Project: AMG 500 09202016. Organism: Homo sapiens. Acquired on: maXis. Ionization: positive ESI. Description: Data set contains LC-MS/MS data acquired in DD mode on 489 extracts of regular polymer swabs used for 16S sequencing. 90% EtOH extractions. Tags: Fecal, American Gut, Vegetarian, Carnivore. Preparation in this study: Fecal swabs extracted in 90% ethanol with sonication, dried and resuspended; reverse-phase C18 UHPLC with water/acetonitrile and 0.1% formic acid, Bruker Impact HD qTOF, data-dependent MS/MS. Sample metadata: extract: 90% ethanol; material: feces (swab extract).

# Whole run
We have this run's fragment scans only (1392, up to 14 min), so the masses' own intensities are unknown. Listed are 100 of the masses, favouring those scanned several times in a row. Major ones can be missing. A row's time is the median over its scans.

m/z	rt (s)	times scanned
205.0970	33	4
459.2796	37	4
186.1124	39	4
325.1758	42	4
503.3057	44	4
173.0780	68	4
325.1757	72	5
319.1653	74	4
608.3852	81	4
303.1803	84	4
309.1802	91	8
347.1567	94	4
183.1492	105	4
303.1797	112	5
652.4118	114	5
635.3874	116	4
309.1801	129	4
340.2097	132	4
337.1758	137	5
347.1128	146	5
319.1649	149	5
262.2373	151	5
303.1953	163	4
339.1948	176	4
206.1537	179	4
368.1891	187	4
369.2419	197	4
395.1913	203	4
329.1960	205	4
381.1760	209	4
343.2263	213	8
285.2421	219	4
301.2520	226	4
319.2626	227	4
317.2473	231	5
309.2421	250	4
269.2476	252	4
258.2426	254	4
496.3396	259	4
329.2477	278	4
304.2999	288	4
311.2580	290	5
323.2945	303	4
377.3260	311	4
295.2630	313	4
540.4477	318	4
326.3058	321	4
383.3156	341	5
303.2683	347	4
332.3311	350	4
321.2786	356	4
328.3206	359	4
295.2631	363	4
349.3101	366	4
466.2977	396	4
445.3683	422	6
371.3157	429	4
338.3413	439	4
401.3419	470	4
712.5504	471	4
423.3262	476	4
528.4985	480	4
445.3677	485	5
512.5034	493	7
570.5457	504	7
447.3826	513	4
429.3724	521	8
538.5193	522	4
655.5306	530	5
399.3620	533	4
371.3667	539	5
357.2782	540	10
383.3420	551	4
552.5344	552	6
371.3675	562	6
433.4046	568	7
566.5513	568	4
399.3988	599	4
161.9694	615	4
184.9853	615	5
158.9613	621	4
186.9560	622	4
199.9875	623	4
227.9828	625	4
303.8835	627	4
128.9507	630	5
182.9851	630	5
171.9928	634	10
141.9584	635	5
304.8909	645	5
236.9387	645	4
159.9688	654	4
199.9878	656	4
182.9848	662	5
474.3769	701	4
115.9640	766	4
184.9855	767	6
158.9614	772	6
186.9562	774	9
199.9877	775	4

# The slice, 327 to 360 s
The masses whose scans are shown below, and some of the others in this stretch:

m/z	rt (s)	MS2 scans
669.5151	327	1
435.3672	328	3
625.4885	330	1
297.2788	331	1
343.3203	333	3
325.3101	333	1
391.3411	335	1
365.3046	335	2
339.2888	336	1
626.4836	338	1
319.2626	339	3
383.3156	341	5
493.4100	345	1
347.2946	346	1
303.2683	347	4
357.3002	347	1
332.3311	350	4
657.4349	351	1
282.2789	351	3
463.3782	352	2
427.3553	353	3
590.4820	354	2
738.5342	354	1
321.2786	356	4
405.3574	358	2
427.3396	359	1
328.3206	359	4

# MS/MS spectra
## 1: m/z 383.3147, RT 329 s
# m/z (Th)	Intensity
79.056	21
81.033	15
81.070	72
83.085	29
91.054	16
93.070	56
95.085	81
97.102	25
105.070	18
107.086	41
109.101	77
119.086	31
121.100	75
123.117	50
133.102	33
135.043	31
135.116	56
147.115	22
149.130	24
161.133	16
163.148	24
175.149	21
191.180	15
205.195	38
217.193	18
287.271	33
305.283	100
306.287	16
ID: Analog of Avocadene 2-acetate (C=CCCCCCCCCCCCC(O)CC(CO)OC(C)=O); mass difference +54.0470, +C4H6. (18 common, 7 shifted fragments) Likely C23H42O4, observed as [M+H]+. The scaffold is a hypothesis.
Peaks:
- 81.070 = C6H9+
- 83.085 = C6H11+
- 91.054 = C7H7+
- 93.070 = C7H9+
- 95.085 = C7H11+
- 97.102 = C7H13+
- 105.070 = C8H9+
- 107.086 = C8H11+
- 109.101 = C8H13+
- 121.100 = C9H13+
- 123.117 = C9H15+
- 135.116 = C10H15+
- 161.133 = C12H17+
- 163.148 = C12H19+
- 191.180 = C14H23+
- 205.195 = C15H25+
- 305.283 = C21H37O+ (C2H6O3 lost)

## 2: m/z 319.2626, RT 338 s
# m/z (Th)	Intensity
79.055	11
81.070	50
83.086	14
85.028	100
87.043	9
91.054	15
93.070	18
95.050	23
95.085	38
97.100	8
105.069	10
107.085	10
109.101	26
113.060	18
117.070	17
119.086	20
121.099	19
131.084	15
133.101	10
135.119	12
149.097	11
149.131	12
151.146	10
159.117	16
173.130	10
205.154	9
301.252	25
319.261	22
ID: Ion formula C21H35O2+; adduct and structure open. (p = 1.00).
Peaks:
- 79.055 = C6H7+
- 81.070 = C6H9+
- 83.086 = C6H11+
- 85.028 = C4H5O2+
- 87.043 = C4H7O2+
- 91.054 = C7H7+
- 93.070 = C7H9+
- 95.050 = C6H7O+
- 95.085 = C7H11+
- 97.100 = C7H13+
- 107.085 = C8H11+
- 109.101 = C8H13+
- 113.060 = C6H9O2+
- 117.070 = C9H9+
- 119.086 = C9H11+
- 133.101 = C10H13+
- 149.097 = C10H13O+
- 149.131 = C11H17+
- 159.117 = C12H15+
- 301.252 = C21H33O+ (H2O lost)
- 319.261 = C21H35O2+ (precursor)

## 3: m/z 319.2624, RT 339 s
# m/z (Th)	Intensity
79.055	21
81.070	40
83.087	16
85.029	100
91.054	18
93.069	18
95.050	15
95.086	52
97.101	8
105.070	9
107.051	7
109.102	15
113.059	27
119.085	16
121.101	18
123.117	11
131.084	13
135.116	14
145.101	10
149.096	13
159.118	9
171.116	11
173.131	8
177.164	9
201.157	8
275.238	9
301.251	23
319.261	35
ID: Ion formula C21H35O2+; adduct and structure open. (p = 1.00).
Peaks:
- 79.055 = C6H7+
- 81.070 = C6H9+
- 85.029 = C4H5O2+
- 91.054 = C7H7+
- 93.069 = C7H9+
- 95.086 = C7H11+
- 97.101 = C7H13+
- 105.070 = C8H9+
- 113.059 = C6H9O2+
- 119.085 = C9H11+
- 121.101 = C9H13+
- 123.117 = C9H15+
- 135.116 = C10H15+
- 145.101 = C11H13+
- 149.096 = C10H13O+
- 177.164 = C13H21+
- 301.251 = C21H33O+ (H2O lost)
- 319.261 = C21H35O2+ (precursor)

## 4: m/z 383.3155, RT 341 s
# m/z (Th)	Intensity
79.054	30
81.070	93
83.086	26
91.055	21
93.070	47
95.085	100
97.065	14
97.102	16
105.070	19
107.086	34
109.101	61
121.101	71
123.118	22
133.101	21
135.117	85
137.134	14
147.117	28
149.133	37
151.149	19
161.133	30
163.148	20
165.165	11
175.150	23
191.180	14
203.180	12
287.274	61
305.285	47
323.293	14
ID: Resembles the [M+H]+ spectrum of Avocadene 2-acetate (C=CCCCCCCCCCCCC(O)CC(CO)OC(C)=O, m/z 329.2686); the precursor differs by +C4H6. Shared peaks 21, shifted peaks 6. Formula C23H42O4, [M+H]+. Treat the relationship as a lead only.
Peaks:
- 79.054 = C6H7+
- 81.070 = C6H9+
- 83.086 = C6H11+
- 91.055 = C7H7+
- 93.070 = C7H9+
- 95.085 = C7H11+
- 97.102 = C7H13+
- 105.070 = C8H9+
- 107.086 = C8H11+
- 109.101 = C8H13+
- 121.101 = C9H13+
- 133.101 = C10H13+
- 135.117 = C10H15+
- 147.117 = C11H15+
- 149.133 = C11H17+
- 161.133 = C12H17+
- 163.148 = C12H19+
- 191.180 = C14H23+
- 203.180 = C15H23+
- 305.285 = C21H37O+ (C2H6O3 lost)
- 323.293 = C21H39O2+ (C2H4O2 lost)

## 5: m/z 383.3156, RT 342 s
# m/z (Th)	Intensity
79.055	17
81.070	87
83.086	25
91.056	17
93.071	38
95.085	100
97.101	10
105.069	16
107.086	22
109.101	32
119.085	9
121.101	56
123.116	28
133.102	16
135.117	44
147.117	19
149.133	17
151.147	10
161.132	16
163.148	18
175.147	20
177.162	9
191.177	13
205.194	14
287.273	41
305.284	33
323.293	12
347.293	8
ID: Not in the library, but it fragments like Avocadene 2-acetate (C=CCCCCCCCCCCCC(O)CC(CO)OC(C)=O) offset by +54.0470 = +C4H6. (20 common, 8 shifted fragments) That gives C23H42O4 ([M+H]+). Treat the relationship as a lead only.
Peaks:
- 79.055 = C6H7+
- 81.070 = C6H9+
- 83.086 = C6H11+
- 93.071 = C7H9+
- 95.085 = C7H11+
- 97.101 = C7H13+
- 105.069 = C8H9+
- 107.086 = C8H11+
- 109.101 = C8H13+
- 121.101 = C9H13+
- 123.116 = C9H15+
- 133.102 = C10H13+
- 135.117 = C10H15+
- 147.117 = C11H15+
- 149.133 = C11H17+
- 151.147 = C11H19+
- 161.132 = C12H17+
- 163.148 = C12H19+
- 175.147 = C13H19+
- 205.194 = C15H25+
- 287.273 = C21H35+
- 305.284 = C21H37O+ (C2H6O3 lost)

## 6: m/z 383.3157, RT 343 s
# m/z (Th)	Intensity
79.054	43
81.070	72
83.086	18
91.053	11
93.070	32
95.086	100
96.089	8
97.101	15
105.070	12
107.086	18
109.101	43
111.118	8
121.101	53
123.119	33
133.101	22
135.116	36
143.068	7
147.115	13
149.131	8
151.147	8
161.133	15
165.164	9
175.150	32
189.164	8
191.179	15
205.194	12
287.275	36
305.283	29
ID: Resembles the [M+H]+ spectrum of Avocadene 2-acetate (C=CCCCCCCCCCCCC(O)CC(CO)OC(C)=O, m/z 329.2686); the precursor differs by +C4H6. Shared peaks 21, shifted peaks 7. So [M+H]+ of C23H42O4. The link is tentative.
Peaks:
- 79.054 = C6H7+
- 81.070 = C6H9+
- 83.086 = C6H11+
- 91.053 = C7H7+
- 93.070 = C7H9+
- 95.086 = C7H11+
- 97.101 = C7H13+
- 105.070 = C8H9+
- 107.086 = C8H11+
- 109.101 = C8H13+
- 111.118 = C8H15+
- 121.101 = C9H13+
- 133.101 = C10H13+
- 135.116 = C10H15+
- 161.133 = C12H17+
- 165.164 = C12H21+
- 189.164 = C14H21+
- 191.179 = C14H23+
- 205.194 = C15H25+
- 305.283 = C21H37O+ (C2H6O3 lost)

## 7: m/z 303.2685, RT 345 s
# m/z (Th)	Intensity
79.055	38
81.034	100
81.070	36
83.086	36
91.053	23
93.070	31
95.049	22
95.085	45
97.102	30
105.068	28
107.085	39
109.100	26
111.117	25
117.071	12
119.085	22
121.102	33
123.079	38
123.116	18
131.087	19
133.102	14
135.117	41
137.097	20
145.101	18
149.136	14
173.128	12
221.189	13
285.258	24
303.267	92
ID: Ion formula C21H35O+; adduct and structure open. (p = 1.00).
Peaks:
- 79.055 = C6H7+
- 81.034 = C5H5O+
- 81.070 = C6H9+
- 83.086 = C6H11+
- 91.053 = C7H7+
- 93.070 = C7H9+
- 95.049 = C6H7O+
- 95.085 = C7H11+
- 107.085 = C8H11+
- 109.100 = C8H13+
- 111.117 = C8H15+
- 117.071 = C9H9+
- 119.085 = C9H11+
- 121.102 = C9H13+
- 135.117 = C10H15+
- 145.101 = C11H13+
- 221.189 = C15H25O+ (C6H10 lost)
- 285.258 = C21H33+ (H2O lost)
- 303.267 = C21H35O+ (precursor)
Chance of each structure for C21H34O [M+H]+:
- 2-[(8Z,11Z)-heptadeca-8,11-dienyl]furan, CCCCCC=CCC=CCCCCCCCc1ccco1 0.11
- other 0.89

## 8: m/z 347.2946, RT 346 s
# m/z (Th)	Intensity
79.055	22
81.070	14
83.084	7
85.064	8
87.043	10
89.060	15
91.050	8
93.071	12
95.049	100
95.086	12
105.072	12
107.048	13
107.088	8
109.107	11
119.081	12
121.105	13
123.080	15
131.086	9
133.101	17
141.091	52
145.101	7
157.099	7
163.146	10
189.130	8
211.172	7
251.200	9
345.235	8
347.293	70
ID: Best ion formula, uncertain: C23H39O2+. (p = 0.86).
Peaks:
- 79.055 = C6H7+
- 81.070 = C6H9+
- 85.064 = C5H9O+
- 95.049 = C6H7O+
- 95.086 = C7H11+
- 107.048 = C7H7O+
- 123.080 = C8H11O+
- 131.086 = C10H11+
- 133.101 = C10H13+
- 141.091 = C8H13O2+
- 145.101 = C11H13+
- 251.200 = C16H27O2+ (C7H12 lost)
Chance of each structure for C23H38O2 [M+H]+:
- Rosterolone, CCCC1(O)CCC2C3CCC4CC(=O)CC(C)C4(C)C3CCC21C 0.10
- other 0.90

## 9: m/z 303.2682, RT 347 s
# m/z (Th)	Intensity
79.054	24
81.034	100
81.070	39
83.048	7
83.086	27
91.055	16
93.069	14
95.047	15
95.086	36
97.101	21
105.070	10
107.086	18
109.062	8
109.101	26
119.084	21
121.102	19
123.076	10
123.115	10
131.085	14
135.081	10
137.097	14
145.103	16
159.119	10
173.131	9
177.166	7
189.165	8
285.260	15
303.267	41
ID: Ion formula C21H35O+; adduct and structure open. (p = 1.00).
Peaks:
- 79.054 = C6H7+
- 81.034 = C5H5O+
- 81.070 = C6H9+
- 83.086 = C6H11+
- 93.069 = C7H9+
- 95.086 = C7H11+
- 97.101 = C7H13+
- 105.070 = C8H9+
- 109.101 = C8H13+
- 121.102 = C9H13+
- 131.085 = C10H11+
- 173.131 = C13H17+
- 303.267 = C21H35O+ (precursor)
Chance of each structure for C21H34O [M+H]+:
- 2-[(8Z,11Z)-heptadeca-8,11-dienyl]furan, CCCCCC=CCC=CCCCCCCCc1ccco1 0.11
- other 0.89

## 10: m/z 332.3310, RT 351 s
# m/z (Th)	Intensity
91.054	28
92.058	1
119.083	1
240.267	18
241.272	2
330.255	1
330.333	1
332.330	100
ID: [M]+ of C23H42N: Benzyl-dimethyl-tetradecylammonium, CCCCCCCCCCCCCC[N+](C)(C)Cc1ccccc1, or an isomer much like it. (p = 0.95). Likely class: Benzene and substituted derivatives.
Peaks:
- 91.054 = C7H7+
- 240.267 = C16H34N+ (C7H8 lost)
- 332.330 = C23H42N+ (precursor)

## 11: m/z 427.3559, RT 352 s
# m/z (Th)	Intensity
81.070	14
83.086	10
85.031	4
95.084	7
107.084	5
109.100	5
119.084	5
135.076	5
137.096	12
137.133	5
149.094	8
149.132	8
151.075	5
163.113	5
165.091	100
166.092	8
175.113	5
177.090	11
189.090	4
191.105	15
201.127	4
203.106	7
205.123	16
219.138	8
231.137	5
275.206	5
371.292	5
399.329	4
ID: Likely formula C29H46O2 ([M+H]+, ion C29H47O2+). (p = 0.87). Likely class: Prenol lipids.
Peaks:
- 81.070 = C6H9+
- 83.086 = C6H11+
- 109.100 = C8H13+
- 137.096 = C9H13O+
- 137.133 = C10H17+
- 149.132 = C11H17+
- 151.075 = C9H11O2+
- 165.091 = C10H13O2+
- 189.090 = C12H13O2+
- 201.127 = C14H17O+
- 203.106 = C13H15O2+
- 205.123 = C13H17O2+
- 219.138 = C14H19O2+
- 231.137 = C15H19O2+
Chance of each structure for C29H46O2 [M+H]+:
- CC(C)=CCCC(C)=CCCC(C)CCCC1(C)CCc2c(C)c(O)c(C)c(C)c2O1 0.21
- Cc1c(C)c2c(c(C)c1O)CCC(C)(CCCC(C)CC=CC(C)C=CCC(C)C)O2 0.12
- C=CC(C(C)CCC=C(C)CCCC(C)C)C1(C)CCc2c(C)c(O)c(C)c(C)c2O1 0.04
- other 0.63

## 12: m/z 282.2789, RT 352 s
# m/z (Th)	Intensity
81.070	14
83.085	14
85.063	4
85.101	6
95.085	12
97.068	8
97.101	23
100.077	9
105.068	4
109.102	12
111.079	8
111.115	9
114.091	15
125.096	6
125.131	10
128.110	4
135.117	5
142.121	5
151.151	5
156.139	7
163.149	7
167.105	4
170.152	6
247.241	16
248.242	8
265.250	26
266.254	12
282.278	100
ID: Ion formula C18H36NO+; adduct and structure open.

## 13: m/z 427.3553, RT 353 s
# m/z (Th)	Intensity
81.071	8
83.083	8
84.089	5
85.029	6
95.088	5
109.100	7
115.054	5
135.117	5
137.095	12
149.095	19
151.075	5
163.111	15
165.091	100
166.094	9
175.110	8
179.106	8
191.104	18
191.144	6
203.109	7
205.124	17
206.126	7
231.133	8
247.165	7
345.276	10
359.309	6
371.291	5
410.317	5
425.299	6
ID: Best ion formula, uncertain: C29H47O2+. (p = 0.66). Likely class: Prenol lipids.
Peaks:
- 85.029 = C4H5O2+
- 109.100 = C8H13+
- 115.054 = C9H7+
- 135.117 = C10H15+
- 149.095 = C10H13O+
- 151.075 = C9H11O2+
- 163.111 = C11H15O+
- 165.091 = C10H13O2+
- 179.106 = C11H15O2+
Chance of each structure for C29H46O2 [M+H]+:
- CC(C)=CCCC(C)=CCCC(C)CCCC1(C)CCc2c(C)c(O)c(C)c(C)c2O1 0.33
- Cc1c(C)c2c(c(C)c1O)CCC(C)(CCCC(C)CC=CC(C)C=CCC(C)C)O2 0.07
- C=CC(C(C)CCC=C(C)CCCC(C)C)C1(C)CCc2c(C)c(O)c(C)c(C)c2O1 0.05
- other 0.55

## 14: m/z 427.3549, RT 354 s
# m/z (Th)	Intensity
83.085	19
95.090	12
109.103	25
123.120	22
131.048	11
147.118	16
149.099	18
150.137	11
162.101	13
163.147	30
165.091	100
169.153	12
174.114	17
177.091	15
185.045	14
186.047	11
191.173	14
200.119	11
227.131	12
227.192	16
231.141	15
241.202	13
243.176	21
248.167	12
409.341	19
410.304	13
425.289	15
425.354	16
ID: Best ion formula, uncertain: C29H47O2+. A better scan would help confirm this.

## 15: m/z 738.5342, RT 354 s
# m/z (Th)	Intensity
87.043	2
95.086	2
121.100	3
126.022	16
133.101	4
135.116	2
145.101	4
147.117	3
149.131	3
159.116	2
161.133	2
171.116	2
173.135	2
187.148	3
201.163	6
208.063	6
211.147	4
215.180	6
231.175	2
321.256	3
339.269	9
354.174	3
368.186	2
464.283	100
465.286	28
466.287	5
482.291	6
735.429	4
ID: Tentatively CCCCCCCCCCCCCCCC(=O)OC1CCC2(C)C(CCC3C2CC(O)C2(C)C(C(C)CCC(=O)NCCS(=O)(=O)O)CCC32)C1 or a related isomer (C42H75NO7S, [M+H]+). (p = 0.68).
Peaks:
- 126.022 = C2H8NO3S+
- 201.163 = C15H21+
- 208.063 = C7H14NO4S+
- 339.269 = C24H35O+
- 464.283 = C26H42NO4S+
- 482.291 = C26H44NO5S+

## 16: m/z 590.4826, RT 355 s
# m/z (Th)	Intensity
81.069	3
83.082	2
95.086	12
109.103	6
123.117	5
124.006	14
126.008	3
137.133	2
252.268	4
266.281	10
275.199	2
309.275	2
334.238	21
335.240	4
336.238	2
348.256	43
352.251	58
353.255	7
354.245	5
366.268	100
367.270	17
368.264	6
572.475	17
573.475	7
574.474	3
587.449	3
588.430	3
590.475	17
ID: Tentative formulas, best first: C33H68NO5S+, score 0.14. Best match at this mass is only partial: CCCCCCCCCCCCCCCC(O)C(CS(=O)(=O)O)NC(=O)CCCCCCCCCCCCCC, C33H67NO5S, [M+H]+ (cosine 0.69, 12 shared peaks).

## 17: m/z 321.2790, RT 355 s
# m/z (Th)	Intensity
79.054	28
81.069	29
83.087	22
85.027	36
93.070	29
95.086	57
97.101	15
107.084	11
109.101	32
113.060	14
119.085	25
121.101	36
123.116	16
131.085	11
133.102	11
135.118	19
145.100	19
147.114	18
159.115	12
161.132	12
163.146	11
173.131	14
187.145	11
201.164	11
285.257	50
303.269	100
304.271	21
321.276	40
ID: Ion formula C21H37O2+; adduct and structure open. A better scan would help confirm this. (p = 0.96).
Peaks:
- 79.054 = C6H7+
- 81.069 = C6H9+
- 85.027 = C4H5O2+
- 93.070 = C7H9+
- 95.086 = C7H11+
- 97.101 = C7H13+
- 107.084 = C8H11+
- 109.101 = C8H13+
- 113.060 = C6H9O2+
- 119.085 = C9H11+
- 121.101 = C9H13+
- 123.116 = C9H15+
- 131.085 = C10H11+
- 133.102 = C10H13+
- 145.100 = C11H13+
- 161.132 = C12H17+
- 285.257 = C21H33+ (2 H2O lost)
- 303.269 = C21H35O+ (H2O lost)
- 321.276 = C21H37O2+ (precursor)

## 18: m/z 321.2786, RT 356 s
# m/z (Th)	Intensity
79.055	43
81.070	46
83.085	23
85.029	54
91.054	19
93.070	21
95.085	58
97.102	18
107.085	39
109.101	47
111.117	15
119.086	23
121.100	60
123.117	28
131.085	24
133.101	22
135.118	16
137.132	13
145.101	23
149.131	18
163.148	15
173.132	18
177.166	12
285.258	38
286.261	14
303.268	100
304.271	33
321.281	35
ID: Tentatively the lipid FA 21:3 (C21H36O2, [M+H]+). (p = 0.56).
Peaks:
- 79.055 = C6H7+
- 81.070 = C6H9+
- 83.085 = C6H11+
- 85.029 = C4H5O2+
- 91.054 = C7H7+
- 93.070 = C7H9+
- 95.085 = C7H11+
- 107.085 = C8H11+
- 109.101 = C8H13+
- 111.117 = C8H15+
- 119.086 = C9H11+
- 121.100 = C9H13+
- 123.117 = C9H15+
- 131.085 = C10H11+
- 133.101 = C10H13+
- 137.132 = C10H17+
- 145.101 = C11H13+
- 149.131 = C11H17+
- 163.148 = C12H19+
- 173.132 = C13H17+
- 285.258 = C21H33+ (2 H2O lost)
- 303.268 = C21H35O+ (H2O lost)
- 321.281 = C21H37O2+ (precursor)

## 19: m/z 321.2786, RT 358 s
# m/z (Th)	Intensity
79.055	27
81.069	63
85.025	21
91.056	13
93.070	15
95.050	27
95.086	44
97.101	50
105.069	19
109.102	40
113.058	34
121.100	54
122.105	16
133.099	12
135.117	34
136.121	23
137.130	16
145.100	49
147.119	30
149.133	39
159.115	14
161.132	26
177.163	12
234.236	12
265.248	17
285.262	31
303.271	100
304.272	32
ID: Ion formula C21H37O2+; adduct and structure open. A better scan would help confirm this. (p = 0.96).
Peaks:
- 79.055 = C6H7+
- 81.069 = C6H9+
- 93.070 = C7H9+
- 95.050 = C6H7O+
- 95.086 = C7H11+
- 97.101 = C7H13+
- 105.069 = C8H9+
- 121.100 = C9H13+
- 135.117 = C10H15+
- 145.100 = C11H13+
- 149.133 = C11H17+
- 161.132 = C12H17+
- 177.163 = C13H21+

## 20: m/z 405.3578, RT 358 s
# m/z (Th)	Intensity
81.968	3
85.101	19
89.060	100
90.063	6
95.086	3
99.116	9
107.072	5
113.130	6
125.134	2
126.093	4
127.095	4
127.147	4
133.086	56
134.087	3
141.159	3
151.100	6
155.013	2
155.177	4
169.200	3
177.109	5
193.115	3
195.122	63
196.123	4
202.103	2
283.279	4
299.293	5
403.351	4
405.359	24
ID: Tentatively 2-[2-[2-(2-pentadecoxyethoxy)ethoxy]ethoxy]ethanol, CCCCCCCCCCCCCCCOCCOCCOCCOCCO or a related isomer (C23H48O5, [M+H]+). (p = 0.67). Likely class: Organooxygen compounds.
Peaks:
- 85.101 = C6H13+
- 99.116 = C7H15+
- 195.122 = C8H19O5+
- 405.359 = C23H49O5+ (precursor)

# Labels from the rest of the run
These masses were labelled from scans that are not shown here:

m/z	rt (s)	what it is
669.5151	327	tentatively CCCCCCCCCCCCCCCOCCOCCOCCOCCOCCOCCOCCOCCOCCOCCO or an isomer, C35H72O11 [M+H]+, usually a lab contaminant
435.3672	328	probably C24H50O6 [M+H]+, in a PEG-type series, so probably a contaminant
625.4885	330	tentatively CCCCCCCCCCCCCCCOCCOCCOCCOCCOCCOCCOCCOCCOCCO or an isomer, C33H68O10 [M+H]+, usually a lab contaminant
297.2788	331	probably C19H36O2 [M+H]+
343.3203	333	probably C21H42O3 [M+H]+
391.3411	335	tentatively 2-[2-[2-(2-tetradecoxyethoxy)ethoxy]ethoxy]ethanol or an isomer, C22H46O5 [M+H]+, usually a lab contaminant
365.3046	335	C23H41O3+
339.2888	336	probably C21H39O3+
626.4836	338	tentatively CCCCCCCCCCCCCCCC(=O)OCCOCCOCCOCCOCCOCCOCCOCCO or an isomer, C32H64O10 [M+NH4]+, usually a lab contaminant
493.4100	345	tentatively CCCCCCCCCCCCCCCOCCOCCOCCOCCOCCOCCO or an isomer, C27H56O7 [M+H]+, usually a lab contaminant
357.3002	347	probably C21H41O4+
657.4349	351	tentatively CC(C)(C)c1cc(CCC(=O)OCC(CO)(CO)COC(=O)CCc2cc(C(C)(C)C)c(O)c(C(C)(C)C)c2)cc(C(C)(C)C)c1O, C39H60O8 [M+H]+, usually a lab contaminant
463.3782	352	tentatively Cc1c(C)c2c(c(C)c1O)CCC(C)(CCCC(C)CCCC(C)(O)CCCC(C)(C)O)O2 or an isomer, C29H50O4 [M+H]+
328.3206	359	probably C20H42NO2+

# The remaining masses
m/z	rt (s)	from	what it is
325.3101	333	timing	probably [M+H-H2O]+ of the molecule that gives 343.3203 (C21H42O3)
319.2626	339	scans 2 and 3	C21H35O2+
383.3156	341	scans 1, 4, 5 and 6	probably C23H42O4 [M+H]+
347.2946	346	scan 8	tentatively C23H39O2+
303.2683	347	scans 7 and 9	C21H35O+
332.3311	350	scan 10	Benzyl-dimethyl-tetradecylammonium or an isomer, C23H42N [M]+, usually a lab contaminant
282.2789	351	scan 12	probably C18H36NO+
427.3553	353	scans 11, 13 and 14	probably C29H46O2 [M+H]+
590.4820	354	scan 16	unknown
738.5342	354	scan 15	tentatively CCCCCCCCCCCCCCCC(=O)OC1CCC2(C)C(CCC3C2CC(O)C2(C)C(C(C)CCC(=O)NCCS(=O)(=O)O)CCC32)C1 or an isomer, C42H75NO7S [M+H]+
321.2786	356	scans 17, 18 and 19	tentatively FA 21:3, C21H36O2 [M+H]+
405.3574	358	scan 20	tentatively 2-[2-[2-(2-pentadecoxyethoxy)ethoxy]ethoxy]ethanol or an isomer, C23H48O5 [M+H]+, usually a lab contaminant
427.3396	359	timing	probably [M+Na]+ of the molecule that gives 405.3574 (C23H48O5), usually a lab contaminant

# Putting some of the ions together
- At 333 s, 2 masses probably come from one molecule, C21H42O3: 343.3203 [M+H]+ and 325.3101 [M+H-H2O]+.
- At 358 s, 2 masses probably come from one molecule, tentatively 2-[2-[2-(2-pentadecoxyethoxy)ethoxy]ethoxy]ethanol or an isomer (C23H48O5), usually a lab contaminant: 405.3574 [M+H]+ and 427.3396 [M+Na]+.